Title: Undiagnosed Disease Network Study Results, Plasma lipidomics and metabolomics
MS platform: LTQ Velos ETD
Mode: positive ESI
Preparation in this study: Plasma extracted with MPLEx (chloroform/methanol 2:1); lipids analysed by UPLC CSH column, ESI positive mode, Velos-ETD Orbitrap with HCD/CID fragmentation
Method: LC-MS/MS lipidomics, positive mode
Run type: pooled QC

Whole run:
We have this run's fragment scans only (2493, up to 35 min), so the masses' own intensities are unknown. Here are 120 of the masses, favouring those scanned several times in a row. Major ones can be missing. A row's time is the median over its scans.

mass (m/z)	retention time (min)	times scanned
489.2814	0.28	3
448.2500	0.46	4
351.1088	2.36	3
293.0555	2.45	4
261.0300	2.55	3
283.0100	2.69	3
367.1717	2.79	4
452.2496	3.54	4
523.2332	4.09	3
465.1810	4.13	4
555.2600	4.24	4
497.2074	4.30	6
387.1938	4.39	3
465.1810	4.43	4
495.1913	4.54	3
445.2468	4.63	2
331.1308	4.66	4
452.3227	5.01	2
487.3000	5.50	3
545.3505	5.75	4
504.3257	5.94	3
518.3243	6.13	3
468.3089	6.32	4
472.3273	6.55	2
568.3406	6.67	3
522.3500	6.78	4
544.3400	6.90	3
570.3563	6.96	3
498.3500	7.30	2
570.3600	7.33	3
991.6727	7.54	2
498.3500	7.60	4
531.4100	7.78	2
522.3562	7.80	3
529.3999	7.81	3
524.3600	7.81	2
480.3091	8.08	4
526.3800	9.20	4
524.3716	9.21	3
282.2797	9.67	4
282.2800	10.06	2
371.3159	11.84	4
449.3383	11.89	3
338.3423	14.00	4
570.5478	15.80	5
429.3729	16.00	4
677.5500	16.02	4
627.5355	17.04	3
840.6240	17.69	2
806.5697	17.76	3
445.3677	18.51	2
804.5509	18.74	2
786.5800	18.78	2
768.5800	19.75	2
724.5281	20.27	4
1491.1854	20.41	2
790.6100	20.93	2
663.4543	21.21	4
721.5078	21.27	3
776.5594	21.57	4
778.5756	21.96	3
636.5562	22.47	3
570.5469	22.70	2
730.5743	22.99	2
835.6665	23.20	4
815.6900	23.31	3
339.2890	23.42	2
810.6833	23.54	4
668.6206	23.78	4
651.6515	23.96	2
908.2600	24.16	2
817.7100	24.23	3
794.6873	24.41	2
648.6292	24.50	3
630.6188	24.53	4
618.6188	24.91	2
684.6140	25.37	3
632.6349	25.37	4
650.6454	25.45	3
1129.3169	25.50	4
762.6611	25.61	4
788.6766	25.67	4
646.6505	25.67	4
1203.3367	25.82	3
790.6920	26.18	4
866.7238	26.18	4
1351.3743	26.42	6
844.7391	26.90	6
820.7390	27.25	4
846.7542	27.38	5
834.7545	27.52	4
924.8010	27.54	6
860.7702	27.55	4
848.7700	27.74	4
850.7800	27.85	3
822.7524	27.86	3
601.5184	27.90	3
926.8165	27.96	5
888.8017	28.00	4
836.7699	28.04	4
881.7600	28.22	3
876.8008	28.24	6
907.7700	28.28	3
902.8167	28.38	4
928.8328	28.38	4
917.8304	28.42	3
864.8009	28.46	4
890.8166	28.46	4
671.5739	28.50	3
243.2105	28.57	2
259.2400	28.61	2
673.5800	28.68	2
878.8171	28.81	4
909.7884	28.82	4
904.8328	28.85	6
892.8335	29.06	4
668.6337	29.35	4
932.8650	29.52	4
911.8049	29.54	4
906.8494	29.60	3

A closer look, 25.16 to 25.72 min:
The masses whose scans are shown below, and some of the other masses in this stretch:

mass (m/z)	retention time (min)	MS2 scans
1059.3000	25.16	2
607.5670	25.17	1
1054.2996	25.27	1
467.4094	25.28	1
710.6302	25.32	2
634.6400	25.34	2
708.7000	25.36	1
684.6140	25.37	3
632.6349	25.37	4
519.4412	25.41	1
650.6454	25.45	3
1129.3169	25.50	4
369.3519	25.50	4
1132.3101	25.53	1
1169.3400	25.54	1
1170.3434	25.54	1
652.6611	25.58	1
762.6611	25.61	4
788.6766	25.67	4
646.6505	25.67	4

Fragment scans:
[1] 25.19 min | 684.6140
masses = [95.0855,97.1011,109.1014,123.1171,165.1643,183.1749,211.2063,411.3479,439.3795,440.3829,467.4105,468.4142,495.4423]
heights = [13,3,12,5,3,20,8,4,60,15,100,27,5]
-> Lipid: TG 38:0 (C41H78O6, [M+NH4]+).
Assigned peaks:
- 95.0855: C7H11+
- 109.1014: C8H13+
- 123.1171: C9H15+
- 183.1749: C12H23O+
- 211.2063: C14H27O+
- 439.3795: C27H51O4+
- 467.4105: C29H55O4+
- 495.4423: C31H59O4+ (loss of C10H23NO2)

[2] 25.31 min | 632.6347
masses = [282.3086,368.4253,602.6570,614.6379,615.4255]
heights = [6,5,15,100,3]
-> Likely inorganic or metal-containing ion.

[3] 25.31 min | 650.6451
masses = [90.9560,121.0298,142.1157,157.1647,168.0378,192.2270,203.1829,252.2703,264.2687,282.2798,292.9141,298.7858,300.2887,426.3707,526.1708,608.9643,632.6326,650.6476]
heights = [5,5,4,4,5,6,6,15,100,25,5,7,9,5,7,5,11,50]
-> ceramide; Cer 18:1;O2/24:0; C42H83NO3; [M+H]+.
Assigned peaks:
- 252.2703: C17H34N+
- 264.2687: C18H34N+
- 282.2798: C18H36NO+
- 300.2887: C18H38NO2+
- 632.6326: C42H82NO2+ (loss of H2O)
- 650.6476: C42H84NO3+ (precursor)

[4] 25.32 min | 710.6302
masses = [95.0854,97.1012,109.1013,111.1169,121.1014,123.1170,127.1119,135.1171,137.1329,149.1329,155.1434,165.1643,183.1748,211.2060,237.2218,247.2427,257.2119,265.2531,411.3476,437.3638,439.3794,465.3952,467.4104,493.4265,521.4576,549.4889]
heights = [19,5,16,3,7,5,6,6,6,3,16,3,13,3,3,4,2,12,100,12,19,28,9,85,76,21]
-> [M+NH4]+ of TG 40:1, C43H80O6 (rule-based lipid annotation).
Assigned peaks:
- 95.0854: C7H11+
- 97.1012: C7H13+
- 109.1013: C8H13+
- 121.1014: C9H13+
- 123.1170: C9H15+
- 127.1119: C8H15O+
- 135.1171: C10H15+
- 137.1329: C10H17+
- 155.1434: C10H19O+
- 183.1748: C12H23O+
- 247.2427: C18H31+
- 265.2531: C18H33O+
- 411.3476: C25H47O4+
- 437.3638: C27H49O4+
- 439.3794: C27H51O4+
- 465.3952: C29H53O4+
- 467.4104: C29H55O4+
- 493.4265: C31H57O4+
- 521.4576: C33H61O4+ (loss of C10H23NO2)
- 549.4889: C35H65O4+ (loss of C8H19NO2)

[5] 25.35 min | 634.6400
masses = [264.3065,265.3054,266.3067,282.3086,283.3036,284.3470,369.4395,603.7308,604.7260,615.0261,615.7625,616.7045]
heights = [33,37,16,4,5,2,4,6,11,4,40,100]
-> Best ion formula, uncertain: C42H82NO2+. The selected precursor is its M+2 isotope peak.

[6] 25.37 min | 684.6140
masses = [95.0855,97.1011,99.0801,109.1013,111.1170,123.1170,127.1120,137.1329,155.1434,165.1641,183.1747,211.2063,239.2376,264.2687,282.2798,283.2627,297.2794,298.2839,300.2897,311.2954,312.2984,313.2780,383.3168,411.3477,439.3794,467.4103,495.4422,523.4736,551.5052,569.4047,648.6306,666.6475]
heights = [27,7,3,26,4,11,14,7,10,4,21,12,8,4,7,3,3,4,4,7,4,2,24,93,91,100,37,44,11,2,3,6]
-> Level 3: TG 38:0 | C41H78O6 | [M+NH4]+.
Assigned peaks:
- 95.0855: C7H11+
- 97.1011: C7H13+
- 109.1013: C8H13+
- 123.1170: C9H15+
- 127.1120: C8H15O+
- 137.1329: C10H17+
- 155.1434: C10H19O+
- 183.1747: C12H23O+
- 211.2063: C14H27O+
- 239.2376: C16H31O+
- 282.2798: C18H36NO+
- 311.2954: C20H39O2+
- 383.3168: C23H43O4+
- 411.3477: C25H47O4+
- 439.3794: C27H51O4+
- 467.4103: C29H55O4+
- 495.4422: C31H59O4+ (loss of C10H23NO2)
- 523.4736: C33H63O4+ (loss of C8H19NO2)
- 551.5052: C35H67O4+ (loss of C6H15NO2)

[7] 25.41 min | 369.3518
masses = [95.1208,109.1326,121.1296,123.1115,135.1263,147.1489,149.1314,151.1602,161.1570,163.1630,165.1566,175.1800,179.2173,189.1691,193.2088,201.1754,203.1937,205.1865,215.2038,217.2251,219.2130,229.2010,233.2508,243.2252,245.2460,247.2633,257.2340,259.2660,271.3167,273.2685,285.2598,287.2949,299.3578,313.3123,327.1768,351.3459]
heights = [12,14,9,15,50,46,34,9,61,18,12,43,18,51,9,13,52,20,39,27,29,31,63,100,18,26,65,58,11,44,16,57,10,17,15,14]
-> Ion formula C27H45+; adduct and structure open. A better scan would help confirm this. Some main peaks are unassigned, so the spectrum may be mixed.

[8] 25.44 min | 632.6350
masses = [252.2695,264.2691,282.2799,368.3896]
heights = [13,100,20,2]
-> Appears at about the same time as scan 3, and together they fit one molecule, C42H83NO3, as [M+H]+ there and [M+H-H2O]+ here. That would make the ion C42H82NO2+.
Assigned peaks:
- 252.2695: C17H34N+
- 264.2691: C18H34N+
- 282.2799: C18H36NO+

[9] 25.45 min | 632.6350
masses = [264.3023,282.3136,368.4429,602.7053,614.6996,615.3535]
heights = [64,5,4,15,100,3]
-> Elutes with scan 3, and together they fit one molecule, C42H83NO3, as [M+H]+ there and [M+H-H2O]+ here. So this ion is probably C42H82NO2+.

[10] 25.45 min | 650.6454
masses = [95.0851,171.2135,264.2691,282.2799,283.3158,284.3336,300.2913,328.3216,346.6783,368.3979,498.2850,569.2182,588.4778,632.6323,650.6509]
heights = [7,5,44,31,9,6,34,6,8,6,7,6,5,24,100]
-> Cer 18:1;O2/24:0, C42H83NO3, [M+H]+; ceramide by its class-specific fragments.
Assigned peaks:
- 95.0851: C7H11+
- 264.2691: C18H34N+
- 282.2799: C18H36NO+
- 300.2913: C18H38NO2+
- 328.3216: C20H42NO2+
- 632.6323: C42H82NO2+ (loss of H2O)
- 650.6509: C42H84NO3+ (precursor)

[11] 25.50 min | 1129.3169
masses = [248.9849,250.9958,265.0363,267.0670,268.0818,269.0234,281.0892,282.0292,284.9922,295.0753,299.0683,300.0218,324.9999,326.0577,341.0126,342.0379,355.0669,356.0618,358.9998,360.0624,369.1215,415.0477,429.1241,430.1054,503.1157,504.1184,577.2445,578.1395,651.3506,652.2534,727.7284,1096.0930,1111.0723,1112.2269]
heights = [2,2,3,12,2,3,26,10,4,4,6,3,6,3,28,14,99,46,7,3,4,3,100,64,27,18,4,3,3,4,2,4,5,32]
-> Likely siloxane background ion. A better scan would help confirm this.

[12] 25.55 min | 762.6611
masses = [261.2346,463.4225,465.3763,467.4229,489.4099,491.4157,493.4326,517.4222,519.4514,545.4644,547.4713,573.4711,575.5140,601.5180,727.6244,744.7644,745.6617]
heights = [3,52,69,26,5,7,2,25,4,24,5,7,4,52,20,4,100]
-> Ion formula C47H88NO6+; adduct and structure open.
Assigned peaks:
- 601.5180: C39H69O4+ (loss of C8H19NO2)
- 727.6244: C47H83O5+ (loss of H2O + NH3)
- 745.6617: C47H87NO5+•

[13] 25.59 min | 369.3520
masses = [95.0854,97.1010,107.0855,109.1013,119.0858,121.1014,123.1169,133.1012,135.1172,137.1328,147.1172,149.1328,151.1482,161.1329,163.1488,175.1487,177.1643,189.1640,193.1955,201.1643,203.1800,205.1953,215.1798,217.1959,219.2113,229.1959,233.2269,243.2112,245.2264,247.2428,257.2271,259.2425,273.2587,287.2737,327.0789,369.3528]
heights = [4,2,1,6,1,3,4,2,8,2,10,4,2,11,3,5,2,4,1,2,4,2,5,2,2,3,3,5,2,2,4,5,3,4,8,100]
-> Ion formula C27H45+; adduct and structure open. Likely class: Steroids and steroid derivatives.
Assigned peaks:
- 95.0854: C7H11+
- 97.1010: C7H13+
- 107.0855: C8H11+
- 109.1013: C8H13+
- 119.0858: C9H11+
- 121.1014: C9H13+
- 123.1169: C9H15+
- 133.1012: C10H13+
- 135.1172: C10H15+
- 137.1328: C10H17+
- 147.1172: C11H15+
- 149.1328: C11H17+
- 151.1482: C11H19+
- 161.1329: C12H17+
- 163.1488: C12H19+
- 175.1487: C13H19+ (loss of C14H26)
- 177.1643: C13H21+ (loss of C14H24)
- 189.1640: C14H21+ (loss of C13H24)
- 193.1955: C14H25+ (loss of C13H20)
- 201.1643: C15H21+ (loss of C12H24)
- 203.1800: C15H23+ (loss of C12H22)
- 205.1953: C15H25+ (loss of C12H20)
- 215.1798: C16H23+ (loss of C11H22)
- 217.1959: C16H25+ (loss of C11H20)
- 219.2113: C16H27+ (loss of C11H18)
- 229.1959: C17H25+ (loss of C10H20)
- 233.2269: C17H29+ (loss of C10H16)
- 243.2112: C18H27+ (loss of C9H18)
- 245.2264: C18H29+ (loss of C9H16)
- 247.2428: C18H31+ (loss of C9H14)
- 257.2271: C19H29+ (loss of C8H16)
- 259.2425: C19H31+ (loss of C8H14)
- 273.2587: C20H33+ (loss of C7H12)
- 287.2737: C21H35+ (loss of C6H10)
- 369.3528: C27H45+ (precursor)

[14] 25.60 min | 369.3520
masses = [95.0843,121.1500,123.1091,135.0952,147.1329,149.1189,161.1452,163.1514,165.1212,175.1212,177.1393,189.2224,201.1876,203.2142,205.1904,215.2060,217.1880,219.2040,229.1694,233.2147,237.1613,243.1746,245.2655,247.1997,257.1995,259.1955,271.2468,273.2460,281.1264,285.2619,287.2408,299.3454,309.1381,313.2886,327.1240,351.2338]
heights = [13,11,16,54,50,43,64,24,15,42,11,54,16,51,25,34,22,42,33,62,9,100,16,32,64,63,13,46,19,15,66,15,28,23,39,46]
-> Ion formula C27H45+; adduct and structure open. A better scan would help confirm this. Some main peaks are unassigned, so the spectrum may be mixed.

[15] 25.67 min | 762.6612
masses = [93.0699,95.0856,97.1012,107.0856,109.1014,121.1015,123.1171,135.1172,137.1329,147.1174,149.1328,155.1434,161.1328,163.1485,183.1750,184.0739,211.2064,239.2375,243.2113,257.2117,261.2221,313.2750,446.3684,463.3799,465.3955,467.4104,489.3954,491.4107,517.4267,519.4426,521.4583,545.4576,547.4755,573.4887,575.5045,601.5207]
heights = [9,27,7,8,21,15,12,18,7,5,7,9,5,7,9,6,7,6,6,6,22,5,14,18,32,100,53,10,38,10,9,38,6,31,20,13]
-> [M+NH4]+ of TG 44:3, C47H84O6 (rule-based lipid annotation). Only the total of carbons and double bonds is known.
Assigned peaks:
- 93.0699: C7H9+
- 95.0856: C7H11+
- 97.1012: C7H13+
- 107.0856: C8H11+
- 109.1014: C8H13+
- 121.1015: C9H13+
- 123.1171: C9H15+
- 135.1172: C10H15+
- 137.1329: C10H17+
- 147.1174: C11H15+
- 149.1328: C11H17+
- 155.1434: C10H19O+
- 161.1328: C12H17+
- 163.1485: C12H19+
- 183.1750: C12H23O+
- 211.2064: C14H27O+
- 239.2375: C16H31O+
- 243.2113: C18H27+
- 257.2117: C15H29O3+
- 261.2221: C18H29O+
- 313.2750: C19H37O3+
- 463.3799: C29H51O4+
- 465.3955: C29H53O4+
- 467.4104: C29H55O4+
- 489.3954: C31H53O4+
- 491.4107: C31H55O4+
- 517.4267: C33H57O4+
- 519.4426: C33H59O4+
- 521.4583: C33H61O4+
- 545.4576: C35H61O4+
- 547.4755: C35H63O4+
- 573.4887: C37H65O4+ (loss of C10H23NO2)
- 575.5045: C37H67O4+ (loss of C10H21NO2)
- 601.5207: C39H69O4+ (loss of C8H19NO2)

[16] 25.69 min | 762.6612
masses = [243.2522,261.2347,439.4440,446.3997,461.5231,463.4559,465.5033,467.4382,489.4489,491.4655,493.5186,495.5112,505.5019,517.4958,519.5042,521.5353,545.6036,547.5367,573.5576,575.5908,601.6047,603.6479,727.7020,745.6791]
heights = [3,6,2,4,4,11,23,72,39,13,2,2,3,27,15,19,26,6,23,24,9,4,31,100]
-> Best ion formula, uncertain: C47H88NO6+. A better scan would help confirm this.

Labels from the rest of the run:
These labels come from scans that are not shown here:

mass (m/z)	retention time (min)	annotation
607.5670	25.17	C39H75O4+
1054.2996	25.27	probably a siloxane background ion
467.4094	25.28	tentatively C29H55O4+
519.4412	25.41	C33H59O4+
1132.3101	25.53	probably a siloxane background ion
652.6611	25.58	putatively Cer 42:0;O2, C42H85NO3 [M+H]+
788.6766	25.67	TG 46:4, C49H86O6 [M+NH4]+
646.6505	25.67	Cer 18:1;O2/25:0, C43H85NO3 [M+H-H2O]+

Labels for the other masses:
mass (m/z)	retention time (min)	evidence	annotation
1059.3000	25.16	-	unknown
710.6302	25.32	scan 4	TG 40:1, C43H80O6 [M+NH4]+
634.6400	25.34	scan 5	perhaps an isotope peak of C42H82NO2+
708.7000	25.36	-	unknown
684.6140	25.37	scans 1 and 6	TG 38:0, C41H78O6 [M+NH4]+
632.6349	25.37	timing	probably [M+H-H2O]+ of the molecule that gives 650.6454 (Cer 18:1;O2/24:0)
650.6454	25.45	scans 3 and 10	Cer 18:1;O2/24:0, C42H83NO3 [M+H]+
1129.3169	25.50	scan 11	probably a siloxane background ion
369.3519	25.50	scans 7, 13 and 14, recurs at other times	probably C27H45+ (the spectrum may be mixed) (perhaps background, or a peak's tail)
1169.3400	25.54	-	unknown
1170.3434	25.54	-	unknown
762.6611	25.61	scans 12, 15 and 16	TG 44:3, C47H84O6 [M+NH4]+

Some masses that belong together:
- At 25.45 min, 2 masses probably come from one molecule, Cer 18:1;O2/24:0 (C42H83NO3): 650.6454 [M+H]+ and 632.6349 [M+H-H2O]+.